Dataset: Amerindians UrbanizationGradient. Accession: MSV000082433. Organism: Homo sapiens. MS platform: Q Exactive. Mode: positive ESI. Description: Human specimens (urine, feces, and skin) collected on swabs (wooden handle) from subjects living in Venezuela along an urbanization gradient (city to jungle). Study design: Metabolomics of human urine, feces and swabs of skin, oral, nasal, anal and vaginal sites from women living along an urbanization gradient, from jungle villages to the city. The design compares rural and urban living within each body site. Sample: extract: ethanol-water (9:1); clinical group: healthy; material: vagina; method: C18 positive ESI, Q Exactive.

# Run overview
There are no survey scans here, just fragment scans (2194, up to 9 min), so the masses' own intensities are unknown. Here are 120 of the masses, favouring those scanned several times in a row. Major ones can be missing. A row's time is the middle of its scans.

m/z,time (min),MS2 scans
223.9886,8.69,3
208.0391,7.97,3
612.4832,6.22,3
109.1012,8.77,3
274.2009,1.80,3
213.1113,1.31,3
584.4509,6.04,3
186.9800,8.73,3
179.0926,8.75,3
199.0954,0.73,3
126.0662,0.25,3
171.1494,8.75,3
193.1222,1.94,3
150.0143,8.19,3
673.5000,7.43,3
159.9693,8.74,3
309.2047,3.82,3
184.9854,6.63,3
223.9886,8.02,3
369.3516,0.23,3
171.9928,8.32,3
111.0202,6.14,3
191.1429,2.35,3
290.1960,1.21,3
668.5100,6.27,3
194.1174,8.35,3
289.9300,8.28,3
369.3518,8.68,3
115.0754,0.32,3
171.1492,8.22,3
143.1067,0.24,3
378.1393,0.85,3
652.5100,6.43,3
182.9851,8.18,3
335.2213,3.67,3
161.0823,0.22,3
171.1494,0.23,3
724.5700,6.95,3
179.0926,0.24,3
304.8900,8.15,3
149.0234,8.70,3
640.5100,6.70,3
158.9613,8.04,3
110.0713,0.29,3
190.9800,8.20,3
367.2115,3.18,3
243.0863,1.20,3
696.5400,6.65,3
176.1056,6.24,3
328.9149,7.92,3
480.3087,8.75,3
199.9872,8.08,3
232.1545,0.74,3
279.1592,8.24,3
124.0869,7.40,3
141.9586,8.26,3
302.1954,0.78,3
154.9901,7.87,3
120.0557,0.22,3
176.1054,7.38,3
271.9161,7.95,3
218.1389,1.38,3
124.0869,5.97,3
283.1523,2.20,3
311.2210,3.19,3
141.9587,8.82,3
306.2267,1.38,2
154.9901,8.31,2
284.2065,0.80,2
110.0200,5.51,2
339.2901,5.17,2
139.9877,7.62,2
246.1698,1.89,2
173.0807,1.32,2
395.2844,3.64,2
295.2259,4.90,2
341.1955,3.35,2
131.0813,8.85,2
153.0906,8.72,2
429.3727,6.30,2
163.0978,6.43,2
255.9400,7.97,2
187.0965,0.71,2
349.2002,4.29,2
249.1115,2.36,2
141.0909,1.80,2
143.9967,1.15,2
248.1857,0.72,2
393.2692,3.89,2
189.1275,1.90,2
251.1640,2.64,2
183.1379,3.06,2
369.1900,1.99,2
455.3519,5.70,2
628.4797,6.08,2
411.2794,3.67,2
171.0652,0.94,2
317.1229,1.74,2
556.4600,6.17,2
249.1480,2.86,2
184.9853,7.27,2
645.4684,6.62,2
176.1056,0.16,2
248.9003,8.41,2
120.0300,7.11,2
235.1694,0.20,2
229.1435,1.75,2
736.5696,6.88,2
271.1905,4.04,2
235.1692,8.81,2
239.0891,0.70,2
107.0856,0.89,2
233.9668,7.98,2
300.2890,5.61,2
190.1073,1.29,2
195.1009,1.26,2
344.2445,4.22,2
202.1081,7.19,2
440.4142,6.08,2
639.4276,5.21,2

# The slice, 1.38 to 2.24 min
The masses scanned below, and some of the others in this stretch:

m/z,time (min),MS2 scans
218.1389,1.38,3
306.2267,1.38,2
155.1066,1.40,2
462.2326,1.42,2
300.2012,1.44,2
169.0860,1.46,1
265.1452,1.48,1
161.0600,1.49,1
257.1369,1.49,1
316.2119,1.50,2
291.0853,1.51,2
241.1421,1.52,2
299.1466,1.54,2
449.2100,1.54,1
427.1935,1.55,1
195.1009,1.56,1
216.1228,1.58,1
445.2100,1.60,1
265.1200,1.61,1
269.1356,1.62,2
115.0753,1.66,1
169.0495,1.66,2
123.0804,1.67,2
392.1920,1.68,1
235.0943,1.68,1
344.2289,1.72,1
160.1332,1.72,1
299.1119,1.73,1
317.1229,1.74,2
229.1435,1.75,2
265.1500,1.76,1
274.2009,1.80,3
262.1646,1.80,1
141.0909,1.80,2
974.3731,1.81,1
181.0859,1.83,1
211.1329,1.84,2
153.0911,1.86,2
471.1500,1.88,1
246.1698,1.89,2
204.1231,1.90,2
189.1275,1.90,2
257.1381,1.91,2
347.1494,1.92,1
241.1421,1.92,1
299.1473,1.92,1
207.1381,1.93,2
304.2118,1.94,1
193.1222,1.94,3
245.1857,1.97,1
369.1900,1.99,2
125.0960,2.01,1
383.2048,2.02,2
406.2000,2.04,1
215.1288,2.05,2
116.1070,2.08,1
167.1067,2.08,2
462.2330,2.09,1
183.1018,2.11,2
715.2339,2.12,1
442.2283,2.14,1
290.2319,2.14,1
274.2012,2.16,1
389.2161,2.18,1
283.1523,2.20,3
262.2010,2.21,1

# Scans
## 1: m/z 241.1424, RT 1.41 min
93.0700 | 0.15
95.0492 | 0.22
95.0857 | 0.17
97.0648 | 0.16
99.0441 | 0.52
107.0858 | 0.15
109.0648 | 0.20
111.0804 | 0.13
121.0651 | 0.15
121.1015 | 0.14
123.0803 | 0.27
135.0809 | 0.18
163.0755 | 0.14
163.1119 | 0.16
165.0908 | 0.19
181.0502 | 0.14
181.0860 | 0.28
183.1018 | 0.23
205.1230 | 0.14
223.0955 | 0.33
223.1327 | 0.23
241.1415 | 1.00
Precursor loses H2O to 223.1327, C6H10O4 to 95.0857. Low-mass fragments fit 121.0651 C8H9O+, 107.0858 C8H11+, 95.0857 C7H11+, 93.0700 C7H9+.

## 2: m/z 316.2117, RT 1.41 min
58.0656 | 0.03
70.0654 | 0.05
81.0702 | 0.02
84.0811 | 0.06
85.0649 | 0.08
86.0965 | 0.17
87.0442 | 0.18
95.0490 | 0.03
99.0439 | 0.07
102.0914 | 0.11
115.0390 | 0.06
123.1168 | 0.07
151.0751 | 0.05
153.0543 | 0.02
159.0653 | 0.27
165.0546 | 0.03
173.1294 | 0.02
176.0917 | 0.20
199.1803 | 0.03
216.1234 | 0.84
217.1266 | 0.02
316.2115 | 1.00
Tentatively COC(=O)CCC(=O)OCCN1C(C)(C)CC(O)CC1(C)C (C16H29NO5, [M+H]+).
Peak assignments:
  m/z 70.0654 C4H8N+
  m/z 84.0811 C5H10N+
  m/z 85.0649 C5H9O+
  m/z 86.0965 C5H12N+
  m/z 87.0442 C4H7O2+
  m/z 99.0439 C5H7O2+
  m/z 102.0914 C5H12NO+
  m/z 115.0390 C5H7O3+
  m/z 123.1168 C9H15+
  m/z 151.0751 C9H11O2+
  m/z 159.0653 C7H11O4+
  m/z 176.0917 C7H14NO4+
  m/z 216.1234 C10H18NO4+
  m/z 316.2115 C16H30NO5+ precursor
Ranked candidates for C16H29NO5 [M+H]+:
  62% COC(=O)CCC(=O)OCCN1C(C)(C)CC(O)CC1(C)C
  6% C=C(CC(=O)OC)OOCCN1C(C)(C)CC(O)CC1(C)C
  3% COC(=O)CCC(=O)OCCN1C(C)(C)CCC(O)C1(C)C
  29% something else

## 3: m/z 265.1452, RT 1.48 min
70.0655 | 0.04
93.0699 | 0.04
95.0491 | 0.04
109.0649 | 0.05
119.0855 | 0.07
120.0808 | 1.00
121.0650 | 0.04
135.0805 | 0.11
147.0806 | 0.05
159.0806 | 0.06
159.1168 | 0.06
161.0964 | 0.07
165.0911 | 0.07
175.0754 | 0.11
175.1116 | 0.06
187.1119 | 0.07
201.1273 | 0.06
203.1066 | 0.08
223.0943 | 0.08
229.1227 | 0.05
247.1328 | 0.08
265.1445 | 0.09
Low-mass fragments fit 159.1168 C12H15+, 120.0808 C8H10N+, 119.0855 C9H11+, 109.0649 C7H9O+.

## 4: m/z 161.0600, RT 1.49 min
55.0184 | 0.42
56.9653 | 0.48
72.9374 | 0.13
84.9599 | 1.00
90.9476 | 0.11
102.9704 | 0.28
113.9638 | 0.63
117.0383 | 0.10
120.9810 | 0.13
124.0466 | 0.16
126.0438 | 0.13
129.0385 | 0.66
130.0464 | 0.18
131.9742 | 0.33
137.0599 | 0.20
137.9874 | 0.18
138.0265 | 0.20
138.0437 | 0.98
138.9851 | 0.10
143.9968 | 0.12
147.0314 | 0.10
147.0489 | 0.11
Low-mass fragments fit 55.0184 C3H3O+.

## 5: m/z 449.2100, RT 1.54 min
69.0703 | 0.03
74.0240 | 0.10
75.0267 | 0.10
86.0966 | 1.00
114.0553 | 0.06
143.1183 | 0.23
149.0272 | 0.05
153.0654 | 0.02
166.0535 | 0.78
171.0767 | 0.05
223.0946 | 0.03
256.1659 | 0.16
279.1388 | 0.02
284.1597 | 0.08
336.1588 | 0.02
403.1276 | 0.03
Ranked ion formulas (unconfirmed): C23H33N2O5S+ 0.35. Low-mass fragments fit 143.1183 C7H15N2O+, 114.0553 C5H8NO2+, 86.0966 C5H12N+, 74.0240 C2H4NO2+.

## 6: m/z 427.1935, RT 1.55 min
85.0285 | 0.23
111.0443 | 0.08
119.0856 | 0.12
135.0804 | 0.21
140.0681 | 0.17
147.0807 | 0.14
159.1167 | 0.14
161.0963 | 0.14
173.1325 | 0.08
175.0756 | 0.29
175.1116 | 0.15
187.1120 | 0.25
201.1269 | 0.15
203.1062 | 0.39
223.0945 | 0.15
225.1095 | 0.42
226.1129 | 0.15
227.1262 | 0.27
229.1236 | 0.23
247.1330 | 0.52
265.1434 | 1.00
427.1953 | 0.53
Ion C21H31O9+, likely [M+H]+ of C21H30O9; structure open.
Peak assignments:
  m/z 85.0285 C4H5O2+
  m/z 111.0443 C6H7O2+
  m/z 119.0856 C9H11+
  m/z 147.0807 C10H11O+
  m/z 159.1167 C12H15+
  m/z 161.0963 C11H13O+
  m/z 173.1325 C13H17+
  m/z 175.0756 C11H11O2+
  m/z 175.1116 C12H15O+
  m/z 187.1120 C13H15O+
  m/z 201.1269 C14H17O+
  m/z 203.1062 C13H15O2+
  m/z 229.1236 C15H17O2+
  m/z 247.1330 C15H19O3+
  m/z 265.1434 C15H21O4+
  m/z 427.1953 C21H31O9+ precursor

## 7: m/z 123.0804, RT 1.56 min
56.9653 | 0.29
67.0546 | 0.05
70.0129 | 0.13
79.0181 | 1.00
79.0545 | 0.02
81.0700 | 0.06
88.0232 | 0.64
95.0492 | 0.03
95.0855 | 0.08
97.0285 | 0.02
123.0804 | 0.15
Ion C8H11O+, likely [M+H]+ of C8H10O; structure open.

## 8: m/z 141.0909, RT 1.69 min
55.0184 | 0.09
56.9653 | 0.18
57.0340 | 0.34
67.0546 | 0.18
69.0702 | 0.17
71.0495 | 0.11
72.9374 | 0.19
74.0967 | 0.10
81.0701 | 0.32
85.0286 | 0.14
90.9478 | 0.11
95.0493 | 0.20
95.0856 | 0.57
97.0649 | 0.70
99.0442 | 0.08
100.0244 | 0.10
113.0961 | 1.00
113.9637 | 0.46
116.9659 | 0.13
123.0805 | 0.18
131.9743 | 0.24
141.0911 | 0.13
Ion C8H13O2+, likely [M+H]+ of C8H12O2; structure open.
Peak assignments:
  m/z 55.0184 C3H3O+
  m/z 57.0340 C3H5O+
  m/z 67.0546 C5H7+
  m/z 69.0702 C5H9+
  m/z 71.0495 C4H7O+
  m/z 81.0701 C6H9+
  m/z 85.0286 C4H5O2+
  m/z 95.0493 C6H7O+
  m/z 95.0856 C7H11+
  m/z 97.0649 C6H9O+
  m/z 99.0442 C5H7O2+
  m/z 113.0961 C7H13O+
  m/z 141.0911 C8H13O2+ precursor

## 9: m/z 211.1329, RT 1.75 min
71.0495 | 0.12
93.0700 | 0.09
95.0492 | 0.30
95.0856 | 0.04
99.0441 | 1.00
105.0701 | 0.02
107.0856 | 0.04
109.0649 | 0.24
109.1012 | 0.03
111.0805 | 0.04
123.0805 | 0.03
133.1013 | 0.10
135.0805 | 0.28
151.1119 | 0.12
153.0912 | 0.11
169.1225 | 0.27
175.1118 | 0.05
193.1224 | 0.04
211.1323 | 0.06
Level 3: related to the [M+H-H2O]+ ion of 4-[(1S,2R,4S)-1,2,4-trihydroxy-2,6,6-trimethylcyclohexyl]but-3-en-2-one, CC(=O)C=CC1(O)C(C)(C)CC(O)CC1(C)O, with -CH2 (-14.0157 Da). 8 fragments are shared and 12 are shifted. Ion formula C12H19O3+. Treat the relationship as a lead only.
Peak assignments:
  m/z 71.0495 C4H7O+
  m/z 93.0700 C7H9+
  m/z 95.0492 C6H7O+
  m/z 95.0856 C7H11+
  m/z 99.0441 C5H7O2+
  m/z 105.0701 C8H9+
  m/z 107.0856 C8H11+
  m/z 109.0649 C7H9O+
  m/z 109.1012 C8H13+
  m/z 151.1119 C10H15O+
  m/z 153.0912 C9H13O2+
  m/z 169.1225 C10H17O2+
  m/z 193.1224 C12H17O2+
  m/z 211.1323 C12H19O3+ precursor

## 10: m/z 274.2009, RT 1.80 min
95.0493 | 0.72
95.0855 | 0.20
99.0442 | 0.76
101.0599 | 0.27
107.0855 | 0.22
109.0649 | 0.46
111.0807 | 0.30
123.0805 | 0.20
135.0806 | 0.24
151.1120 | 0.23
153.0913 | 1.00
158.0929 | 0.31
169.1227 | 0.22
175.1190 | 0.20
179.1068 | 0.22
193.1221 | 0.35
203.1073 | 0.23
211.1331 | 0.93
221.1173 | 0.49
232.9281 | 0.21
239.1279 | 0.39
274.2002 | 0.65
Tentative composition C14H28NO4+.
Peak assignments:
  m/z 95.0493 C6H7O+
  m/z 95.0855 C7H11+
  m/z 99.0442 C5H7O2+
  m/z 101.0599 C5H9O2+
  m/z 107.0855 C8H11+
  m/z 109.0649 C7H9O+
  m/z 111.0807 C7H11O+
  m/z 169.1227 C10H17O2+
  m/z 179.1068 C11H15O2+
  m/z 193.1221 C12H17O2+
  m/z 211.1331 C12H19O3+
  m/z 274.2002 C14H28NO4+ precursor

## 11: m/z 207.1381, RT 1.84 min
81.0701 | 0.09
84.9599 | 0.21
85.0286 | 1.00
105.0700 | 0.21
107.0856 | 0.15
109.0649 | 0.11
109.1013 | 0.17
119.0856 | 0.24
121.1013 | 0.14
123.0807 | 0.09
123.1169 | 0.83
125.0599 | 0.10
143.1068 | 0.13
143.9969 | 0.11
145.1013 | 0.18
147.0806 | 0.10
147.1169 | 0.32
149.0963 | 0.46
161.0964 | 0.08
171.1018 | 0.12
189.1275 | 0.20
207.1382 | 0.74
Ion C13H19O2+, likely [M+H]+ of C13H18O2; structure open.
Peak assignments:
  m/z 81.0701 C6H9+
  m/z 85.0286 C4H5O2+
  m/z 105.0700 C8H9+
  m/z 107.0856 C8H11+
  m/z 109.0649 C7H9O+
  m/z 109.1013 C8H13+
  m/z 119.0856 C9H11+
  m/z 123.1169 C9H15+
  m/z 125.0599 C7H9O2+
  m/z 143.1068 C8H15O2+
  m/z 145.1013 C11H13+
  m/z 147.0806 C10H11O+
  m/z 147.1169 C11H15+
  m/z 161.0964 C11H13O+
  m/z 189.1275 C13H17O+
  m/z 207.1382 C13H19O2+ precursor

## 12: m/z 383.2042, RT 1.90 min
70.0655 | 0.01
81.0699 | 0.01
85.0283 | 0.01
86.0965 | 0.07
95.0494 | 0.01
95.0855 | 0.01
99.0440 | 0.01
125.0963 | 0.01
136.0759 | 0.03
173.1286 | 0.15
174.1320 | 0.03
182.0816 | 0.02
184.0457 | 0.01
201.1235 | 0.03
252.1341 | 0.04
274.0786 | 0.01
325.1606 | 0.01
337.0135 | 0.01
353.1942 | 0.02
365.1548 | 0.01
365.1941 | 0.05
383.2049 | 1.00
Precursor loses H2O to 365.1941, CH2O to 353.1942. Low-mass fragments fit 136.0759 C8H10NO+, 95.0855 C7H11+, 95.0494 C6H7O+, 86.0965 C5H12N+, 85.0283 C4H5O2+, 81.0699 C6H9+, 70.0655 C4H8N+.

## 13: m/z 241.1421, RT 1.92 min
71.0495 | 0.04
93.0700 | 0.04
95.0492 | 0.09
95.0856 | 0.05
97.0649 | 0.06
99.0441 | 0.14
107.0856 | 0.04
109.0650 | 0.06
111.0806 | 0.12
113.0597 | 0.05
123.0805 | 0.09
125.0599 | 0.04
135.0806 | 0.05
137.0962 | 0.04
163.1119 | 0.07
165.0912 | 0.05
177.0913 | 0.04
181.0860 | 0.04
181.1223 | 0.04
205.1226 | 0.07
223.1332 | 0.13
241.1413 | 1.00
Ranked ion formulas (unconfirmed): C13H21O4+ 0.90. The first would be C13H20O4 as [M+H]+. Assuming C13H21O4+: assigned product ions: 223.1332 C13H19O3+, 205.1226 C13H17O2+, 181.1223 C11H17O2+, 181.0860 C10H13O3+, 177.0913 C11H13O2+, 165.0912 C10H13O2+, 163.1119 C11H15O+, 137.0962 C9H13O+, 125.0599 C7H9O2+, 113.0597 C6H9O2+, 111.0806 C7H11O+, 109.0650 C7H9O+, 107.0856 C8H11+, 99.0441 C5H7O2+, 97.0649 C6H9O+, 95.0856 C7H11+, 95.0492 C6H7O+, 93.0700 C7H9+, 71.0495 C4H7O+. Precursor loses C2H4O2 to 181.1223.

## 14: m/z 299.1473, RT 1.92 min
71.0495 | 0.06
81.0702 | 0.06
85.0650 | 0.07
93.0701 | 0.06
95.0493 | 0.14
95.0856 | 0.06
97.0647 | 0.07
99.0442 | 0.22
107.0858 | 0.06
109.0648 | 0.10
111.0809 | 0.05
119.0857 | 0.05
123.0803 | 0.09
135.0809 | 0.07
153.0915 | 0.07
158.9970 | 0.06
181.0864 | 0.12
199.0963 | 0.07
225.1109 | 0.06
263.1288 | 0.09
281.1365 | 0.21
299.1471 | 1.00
Precursor loses H2O to 281.1365. Low-mass fragments fit 119.0857 C9H11+, 111.0809 C7H11O+, 107.0858 C8H11+, 99.0442 C5H7O2+, 95.0856 C7H11+, 95.0493 C6H7O+, 93.0701 C7H9+, 85.0650 C5H9O+, 81.0702 C6H9+, 71.0495 C4H7O+.

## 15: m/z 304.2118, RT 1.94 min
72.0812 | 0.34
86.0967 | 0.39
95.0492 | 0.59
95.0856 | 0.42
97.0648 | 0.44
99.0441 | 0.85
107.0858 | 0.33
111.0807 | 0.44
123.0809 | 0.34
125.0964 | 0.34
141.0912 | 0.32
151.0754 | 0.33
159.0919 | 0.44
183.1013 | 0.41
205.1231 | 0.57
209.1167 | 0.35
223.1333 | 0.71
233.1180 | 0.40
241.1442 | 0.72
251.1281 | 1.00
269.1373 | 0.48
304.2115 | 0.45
Tentative composition C15H30NO5+. Class: Fatty Acyls. A better scan would help confirm this.
Peak assignments:
  m/z 72.0812 C4H10N+
  m/z 86.0967 C5H12N+
  m/z 95.0492 C6H7O+
  m/z 95.0856 C7H11+
  m/z 97.0648 C6H9O+
  m/z 99.0441 C5H7O2+
  m/z 107.0858 C8H11+
  m/z 111.0807 C7H11O+
  m/z 141.0912 C8H13O2+
  m/z 151.0754 C9H11O2+
  m/z 205.1231 C13H17O2+
  m/z 209.1167 C12H17O3+
  m/z 223.1333 C13H19O3+
  m/z 241.1442 C13H21O4+
  m/z 304.2115 C15H30NO5+ precursor

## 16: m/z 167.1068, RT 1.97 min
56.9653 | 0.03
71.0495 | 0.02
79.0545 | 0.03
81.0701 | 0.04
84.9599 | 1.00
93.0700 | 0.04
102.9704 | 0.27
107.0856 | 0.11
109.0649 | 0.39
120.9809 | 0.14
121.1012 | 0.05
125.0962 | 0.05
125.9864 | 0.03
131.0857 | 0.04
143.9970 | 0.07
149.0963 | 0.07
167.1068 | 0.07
Ion C10H15O2+, likely [M+H]+ of C10H14O2; structure open. Much of the strong signal is not assigned to this ion.

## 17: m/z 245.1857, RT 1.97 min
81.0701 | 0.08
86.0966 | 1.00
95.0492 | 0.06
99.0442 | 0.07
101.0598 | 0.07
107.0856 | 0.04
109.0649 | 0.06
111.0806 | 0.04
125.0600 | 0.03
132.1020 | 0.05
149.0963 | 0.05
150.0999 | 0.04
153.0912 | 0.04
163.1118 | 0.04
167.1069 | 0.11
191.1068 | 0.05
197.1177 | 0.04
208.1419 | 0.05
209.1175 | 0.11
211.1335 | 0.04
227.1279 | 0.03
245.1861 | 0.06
Ion C12H25N2O3+, likely [M+H]+ of C12H24N2O3; structure open. Class: Carboxylic acids and derivatives.
Peak assignments:
  m/z 81.0701 C6H9+
  m/z 86.0966 C5H12N+
  m/z 95.0492 C6H7O+
  m/z 99.0442 C5H7O2+
  m/z 101.0598 C5H9O2+
  m/z 109.0649 C7H9O+
  m/z 132.1020 C6H14NO2+
  m/z 153.0912 C9H13O2+
  m/z 167.1069 C10H15O2+
  m/z 245.1861 C12H25N2O3+ precursor
Ranked candidates for C12H24N2O3 [M+H]+:
  8% Leucylleucine, CC(C)CC(N)C(=O)NC(CC(C)C)C(=O)O
  4% H-Leu-Ile-OH, CCC(C)C(NC(=O)C(N)CC(C)C)C(=O)O
  3% Isoleucylisoleucine, CCC(C)C(N)C(=O)NC(C(=O)O)C(C)CC
  85% something else

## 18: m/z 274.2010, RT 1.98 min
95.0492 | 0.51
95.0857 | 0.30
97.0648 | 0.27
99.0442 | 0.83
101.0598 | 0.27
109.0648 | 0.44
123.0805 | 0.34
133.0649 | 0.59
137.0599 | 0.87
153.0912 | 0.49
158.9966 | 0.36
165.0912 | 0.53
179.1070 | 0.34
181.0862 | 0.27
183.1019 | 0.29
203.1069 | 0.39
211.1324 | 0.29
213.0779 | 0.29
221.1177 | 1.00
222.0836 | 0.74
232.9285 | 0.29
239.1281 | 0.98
The ion is C14H28NO4+.
Peak assignments:
  m/z 95.0492 C6H7O+
  m/z 95.0857 C7H11+
  m/z 97.0648 C6H9O+
  m/z 99.0442 C5H7O2+
  m/z 101.0598 C5H9O2+
  m/z 109.0648 C7H9O+
  m/z 133.0649 C9H9O+
  m/z 137.0599 C8H9O2+
  m/z 179.1070 C11H15O2+
  m/z 211.1324 C12H19O3+

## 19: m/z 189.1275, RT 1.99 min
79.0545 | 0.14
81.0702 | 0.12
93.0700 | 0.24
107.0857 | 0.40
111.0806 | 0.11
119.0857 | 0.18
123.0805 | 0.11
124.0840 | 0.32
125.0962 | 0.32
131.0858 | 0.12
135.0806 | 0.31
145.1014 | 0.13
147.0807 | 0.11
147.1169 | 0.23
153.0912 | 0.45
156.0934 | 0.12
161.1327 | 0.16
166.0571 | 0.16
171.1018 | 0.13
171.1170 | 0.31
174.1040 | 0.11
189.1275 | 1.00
Appears at about the same time as scan 11, and together they fit one molecule, C13H18O2, as [M+H]+ there and [M+H-H2O]+ here. The ion is then C13H17O+.
Peak assignments:
  m/z 79.0545 C6H7+
  m/z 81.0702 C6H9+
  m/z 93.0700 C7H9+
  m/z 107.0857 C8H11+
  m/z 111.0806 C7H11O+
  m/z 119.0857 C9H11+
  m/z 131.0858 C10H11+
  m/z 145.1014 C11H13+
  m/z 147.0807 C10H11O+
  m/z 147.1169 C11H15+
  m/z 156.0934 C12H12+•
  m/z 161.1327 C12H17+
  m/z 171.1170 C13H15+
  m/z 174.1040 C12H14O+•
  m/z 189.1275 C13H17O+ precursor

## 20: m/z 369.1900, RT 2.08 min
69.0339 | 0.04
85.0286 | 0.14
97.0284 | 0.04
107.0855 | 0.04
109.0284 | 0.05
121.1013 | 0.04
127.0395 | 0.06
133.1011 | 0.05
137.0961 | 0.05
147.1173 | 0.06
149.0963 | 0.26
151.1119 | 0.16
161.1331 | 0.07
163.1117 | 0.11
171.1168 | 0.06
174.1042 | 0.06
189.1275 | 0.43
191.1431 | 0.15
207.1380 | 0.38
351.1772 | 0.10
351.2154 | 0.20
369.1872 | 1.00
The ion is C19H29O7+. A better scan would help confirm this.
Peak assignments:
  m/z 69.0339 C4H5O+
  m/z 85.0286 C4H5O2+
  m/z 97.0284 C5H5O2+
  m/z 107.0855 C8H11+
  m/z 109.0284 C6H5O2+
  m/z 127.0395 C6H7O3+
  m/z 137.0961 C9H13O+
  m/z 147.1173 C11H15+
  m/z 151.1119 C10H15O+
  m/z 161.1331 C12H17+
  m/z 163.1117 C11H15O+
  m/z 171.1168 C13H15+
  m/z 174.1042 C12H14O+•
  m/z 189.1275 C13H17O+
  m/z 191.1431 C13H19O+
  m/z 207.1380 C13H19O2+
  m/z 369.1872 C19H29O7+ precursor

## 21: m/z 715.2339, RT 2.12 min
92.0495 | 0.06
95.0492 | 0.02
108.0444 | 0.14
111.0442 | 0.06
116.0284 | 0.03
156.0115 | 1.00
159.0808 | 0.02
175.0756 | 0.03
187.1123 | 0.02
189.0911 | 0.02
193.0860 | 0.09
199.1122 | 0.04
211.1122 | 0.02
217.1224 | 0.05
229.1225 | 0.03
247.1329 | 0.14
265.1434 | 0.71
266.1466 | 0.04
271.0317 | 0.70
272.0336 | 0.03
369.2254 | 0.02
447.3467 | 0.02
C26H43N4O17S+ fits the precursor's mass; [M+H]+ of C26H42N4O17S. Structure not assigned.
Peak assignments:
  m/z 92.0495 C6H6N+
  m/z 108.0444 C6H6NO+
  m/z 111.0442 C6H7O2+
  m/z 156.0115 C6H6NO2S+
  m/z 193.0860 C11H13O3+
  m/z 217.1224 C14H17O2+
  m/z 247.1329 C15H19O3+

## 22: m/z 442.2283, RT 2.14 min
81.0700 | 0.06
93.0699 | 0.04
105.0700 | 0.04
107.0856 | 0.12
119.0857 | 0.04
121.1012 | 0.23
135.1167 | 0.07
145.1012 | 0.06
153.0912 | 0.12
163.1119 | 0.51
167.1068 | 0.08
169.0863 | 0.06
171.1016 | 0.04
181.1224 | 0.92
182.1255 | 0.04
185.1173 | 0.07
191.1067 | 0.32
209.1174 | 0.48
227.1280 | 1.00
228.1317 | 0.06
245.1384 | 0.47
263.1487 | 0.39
Ion C18H36NO11+, likely [M+NH4]+ of C18H32O11; structure open.
Peak assignments:
  m/z 81.0700 C6H9+
  m/z 93.0699 C7H9+
  m/z 105.0700 C8H9+
  m/z 107.0856 C8H11+
  m/z 145.1012 C11H13+
  m/z 153.0912 C9H13O2+
  m/z 163.1119 C11H15O+
  m/z 167.1068 C10H15O2+
  m/z 169.0863 C9H13O3+
  m/z 181.1224 C11H17O2+
  m/z 185.1173 C10H17O3+
  m/z 191.1067 C12H15O2+
  m/z 209.1174 C12H17O3+
  m/z 227.1280 C12H19O4+
  m/z 245.1384 C12H21O5+
  m/z 263.1487 C12H23O6+

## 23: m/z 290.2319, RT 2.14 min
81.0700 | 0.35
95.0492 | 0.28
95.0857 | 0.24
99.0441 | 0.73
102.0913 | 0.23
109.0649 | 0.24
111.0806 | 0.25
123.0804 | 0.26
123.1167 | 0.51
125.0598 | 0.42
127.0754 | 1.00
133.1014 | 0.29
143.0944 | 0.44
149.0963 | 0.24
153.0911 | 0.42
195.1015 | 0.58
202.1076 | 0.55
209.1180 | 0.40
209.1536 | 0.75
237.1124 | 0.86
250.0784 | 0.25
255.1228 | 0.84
Tentative composition C15H32NO4+.
Peak assignments:
  m/z 81.0700 C6H9+
  m/z 95.0492 C6H7O+
  m/z 95.0857 C7H11+
  m/z 99.0441 C5H7O2+
  m/z 109.0649 C7H9O+
  m/z 111.0806 C7H11O+
  m/z 123.1167 C9H15+
  m/z 125.0598 C7H9O2+
  m/z 127.0754 C7H11O2+
  m/z 153.0911 C9H13O2+
  m/z 209.1536 C13H21O2+

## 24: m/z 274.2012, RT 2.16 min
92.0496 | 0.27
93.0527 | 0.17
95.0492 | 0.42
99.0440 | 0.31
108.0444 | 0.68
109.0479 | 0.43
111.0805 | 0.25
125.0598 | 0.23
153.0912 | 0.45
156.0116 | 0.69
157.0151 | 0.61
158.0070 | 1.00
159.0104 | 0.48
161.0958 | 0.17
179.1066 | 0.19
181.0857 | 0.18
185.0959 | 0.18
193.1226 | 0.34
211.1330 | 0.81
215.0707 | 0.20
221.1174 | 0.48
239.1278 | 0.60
Tentative composition C14H28NO4+. A better scan would help confirm this. Much of the strong signal is not assigned to this ion.

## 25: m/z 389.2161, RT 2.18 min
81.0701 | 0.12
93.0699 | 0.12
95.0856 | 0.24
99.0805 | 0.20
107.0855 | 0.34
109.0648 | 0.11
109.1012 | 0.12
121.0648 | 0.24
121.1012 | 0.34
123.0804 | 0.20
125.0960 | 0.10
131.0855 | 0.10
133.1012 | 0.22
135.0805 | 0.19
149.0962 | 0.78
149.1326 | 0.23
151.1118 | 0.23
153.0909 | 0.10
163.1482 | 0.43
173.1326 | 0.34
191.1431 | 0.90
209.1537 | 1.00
Ion C19H33O8+, likely [M+H]+ of C19H32O8; structure open. Class: Fatty Acyls.
Peak assignments:
  m/z 81.0701 C6H9+
  m/z 93.0699 C7H9+
  m/z 95.0856 C7H11+
  m/z 99.0805 C6H11O+
  m/z 107.0855 C8H11+
  m/z 109.0648 C7H9O+
  m/z 109.1012 C8H13+
  m/z 121.0648 C8H9O+
  m/z 131.0855 C10H11+
  m/z 149.1326 C11H17+
  m/z 151.1118 C10H15O+
  m/z 153.0909 C9H13O2+
  m/z 163.1482 C12H19+
  m/z 173.1326 C13H17+
  m/z 191.1431 C13H19O+
  m/z 209.1537 C13H21O2+

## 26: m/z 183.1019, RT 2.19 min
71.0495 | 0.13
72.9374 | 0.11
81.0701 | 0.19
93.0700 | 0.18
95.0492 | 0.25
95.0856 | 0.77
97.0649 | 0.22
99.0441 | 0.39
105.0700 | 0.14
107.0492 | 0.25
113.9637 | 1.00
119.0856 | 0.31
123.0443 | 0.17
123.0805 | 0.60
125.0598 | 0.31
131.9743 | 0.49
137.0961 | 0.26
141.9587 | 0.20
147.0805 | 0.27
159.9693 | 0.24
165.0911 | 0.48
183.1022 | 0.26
The ion is C10H15O3+.
Peak assignments:
  m/z 71.0495 C4H7O+
  m/z 81.0701 C6H9+
  m/z 93.0700 C7H9+
  m/z 95.0492 C6H7O+
  m/z 95.0856 C7H11+
  m/z 97.0649 C6H9O+
  m/z 99.0441 C5H7O2+
  m/z 105.0700 C8H9+
  m/z 107.0492 C7H7O+
  m/z 119.0856 C9H11+
  m/z 123.0443 C7H7O2+
  m/z 125.0598 C7H9O2+
  m/z 137.0961 C9H13O+
  m/z 147.0805 C10H11O+
  m/z 165.0911 C10H13O2+
  m/z 183.1022 C10H15O3+ precursor

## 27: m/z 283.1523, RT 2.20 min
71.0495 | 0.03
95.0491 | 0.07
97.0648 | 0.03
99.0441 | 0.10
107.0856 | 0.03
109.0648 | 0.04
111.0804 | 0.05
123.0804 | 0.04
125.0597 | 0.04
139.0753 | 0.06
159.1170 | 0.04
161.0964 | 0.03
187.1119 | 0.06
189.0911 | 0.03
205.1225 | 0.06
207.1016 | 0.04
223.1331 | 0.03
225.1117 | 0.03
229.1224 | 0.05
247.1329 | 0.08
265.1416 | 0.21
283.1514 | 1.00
Precursor loses H2O to 265.1416. Low-mass fragments fit 159.1170 C12H15+, 107.0856 C8H11+, 71.0495 C4H7O+.

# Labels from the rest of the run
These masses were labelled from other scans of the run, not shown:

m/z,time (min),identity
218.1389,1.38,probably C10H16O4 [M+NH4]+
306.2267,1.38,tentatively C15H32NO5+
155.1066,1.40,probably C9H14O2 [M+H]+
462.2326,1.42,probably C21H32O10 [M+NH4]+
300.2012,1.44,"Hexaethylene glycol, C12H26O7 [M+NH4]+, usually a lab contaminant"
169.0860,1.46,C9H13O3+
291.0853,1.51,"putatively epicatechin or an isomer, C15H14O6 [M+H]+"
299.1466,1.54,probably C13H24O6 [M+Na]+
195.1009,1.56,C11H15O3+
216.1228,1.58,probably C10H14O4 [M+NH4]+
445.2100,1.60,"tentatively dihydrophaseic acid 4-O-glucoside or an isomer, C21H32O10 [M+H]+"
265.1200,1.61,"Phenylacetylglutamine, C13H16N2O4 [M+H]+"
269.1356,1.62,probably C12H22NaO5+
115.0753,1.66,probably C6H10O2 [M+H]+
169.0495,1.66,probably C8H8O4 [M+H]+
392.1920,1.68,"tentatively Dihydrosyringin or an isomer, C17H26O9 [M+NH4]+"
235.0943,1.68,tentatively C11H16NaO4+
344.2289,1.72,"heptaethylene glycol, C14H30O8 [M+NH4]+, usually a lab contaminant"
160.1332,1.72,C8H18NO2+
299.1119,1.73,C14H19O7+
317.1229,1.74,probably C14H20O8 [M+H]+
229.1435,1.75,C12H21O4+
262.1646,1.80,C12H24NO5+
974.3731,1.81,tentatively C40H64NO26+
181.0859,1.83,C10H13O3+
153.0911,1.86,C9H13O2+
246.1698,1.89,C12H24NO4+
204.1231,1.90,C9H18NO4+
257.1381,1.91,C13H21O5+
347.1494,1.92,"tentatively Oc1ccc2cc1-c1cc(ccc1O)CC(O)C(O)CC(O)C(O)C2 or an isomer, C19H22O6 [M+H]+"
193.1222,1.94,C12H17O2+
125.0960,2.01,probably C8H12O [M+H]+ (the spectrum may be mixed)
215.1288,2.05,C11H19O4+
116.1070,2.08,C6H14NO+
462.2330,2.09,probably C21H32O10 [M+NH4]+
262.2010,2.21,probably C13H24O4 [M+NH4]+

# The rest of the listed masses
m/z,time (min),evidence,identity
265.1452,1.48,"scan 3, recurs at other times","no label (perhaps background, or a peak's tail)"
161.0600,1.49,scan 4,no label
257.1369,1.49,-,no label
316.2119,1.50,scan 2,"tentatively COC(=O)CCC(=O)OCCN1C(C)(C)CC(O)CC1(C)C, C16H29NO5 [M+H]+, usually a lab contaminant"
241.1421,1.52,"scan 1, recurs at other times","no label (perhaps background, or a peak's tail)"
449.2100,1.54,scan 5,no label
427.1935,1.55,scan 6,probably C21H30O9 [M+H]+
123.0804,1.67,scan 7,probably C8H10O [M+H]+
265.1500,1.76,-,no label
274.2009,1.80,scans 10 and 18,tentatively C14H28NO4+
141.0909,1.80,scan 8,probably C8H12O2 [M+H]+
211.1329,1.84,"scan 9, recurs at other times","C12H19O3+ (perhaps background, or a peak's tail)"
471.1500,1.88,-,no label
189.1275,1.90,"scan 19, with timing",probably [M+H-H2O]+ of the molecule that gives 207.1381 (C13H18O2)
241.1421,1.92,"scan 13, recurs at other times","no label (perhaps background, or a peak's tail)"
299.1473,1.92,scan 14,no label
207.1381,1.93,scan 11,probably C13H18O2 [M+H]+
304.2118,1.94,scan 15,tentatively C15H30NO5+
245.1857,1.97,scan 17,probably C12H24N2O3 [M+H]+
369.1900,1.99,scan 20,probably C19H29O7+
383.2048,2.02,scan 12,no label
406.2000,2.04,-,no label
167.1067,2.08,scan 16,probably C10H14O2 [M+H]+ (the spectrum may be mixed)
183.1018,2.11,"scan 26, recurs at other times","C10H15O3+ (perhaps background, or a peak's tail)"
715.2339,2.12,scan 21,probably C26H42N4O17S [M+H]+
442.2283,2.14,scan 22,probably C18H32O11 [M+NH4]+
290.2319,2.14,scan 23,tentatively C15H32NO4+
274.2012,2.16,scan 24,tentatively C14H28NO4+ (the spectrum may be mixed)
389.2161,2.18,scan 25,probably C19H32O8 [M+H]+
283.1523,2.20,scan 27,no label

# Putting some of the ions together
- At 1.93 min, 2 masses probably come from one molecule, C13H18O2: 207.1381 [M+H]+ and 189.1275 [M+H-H2O]+.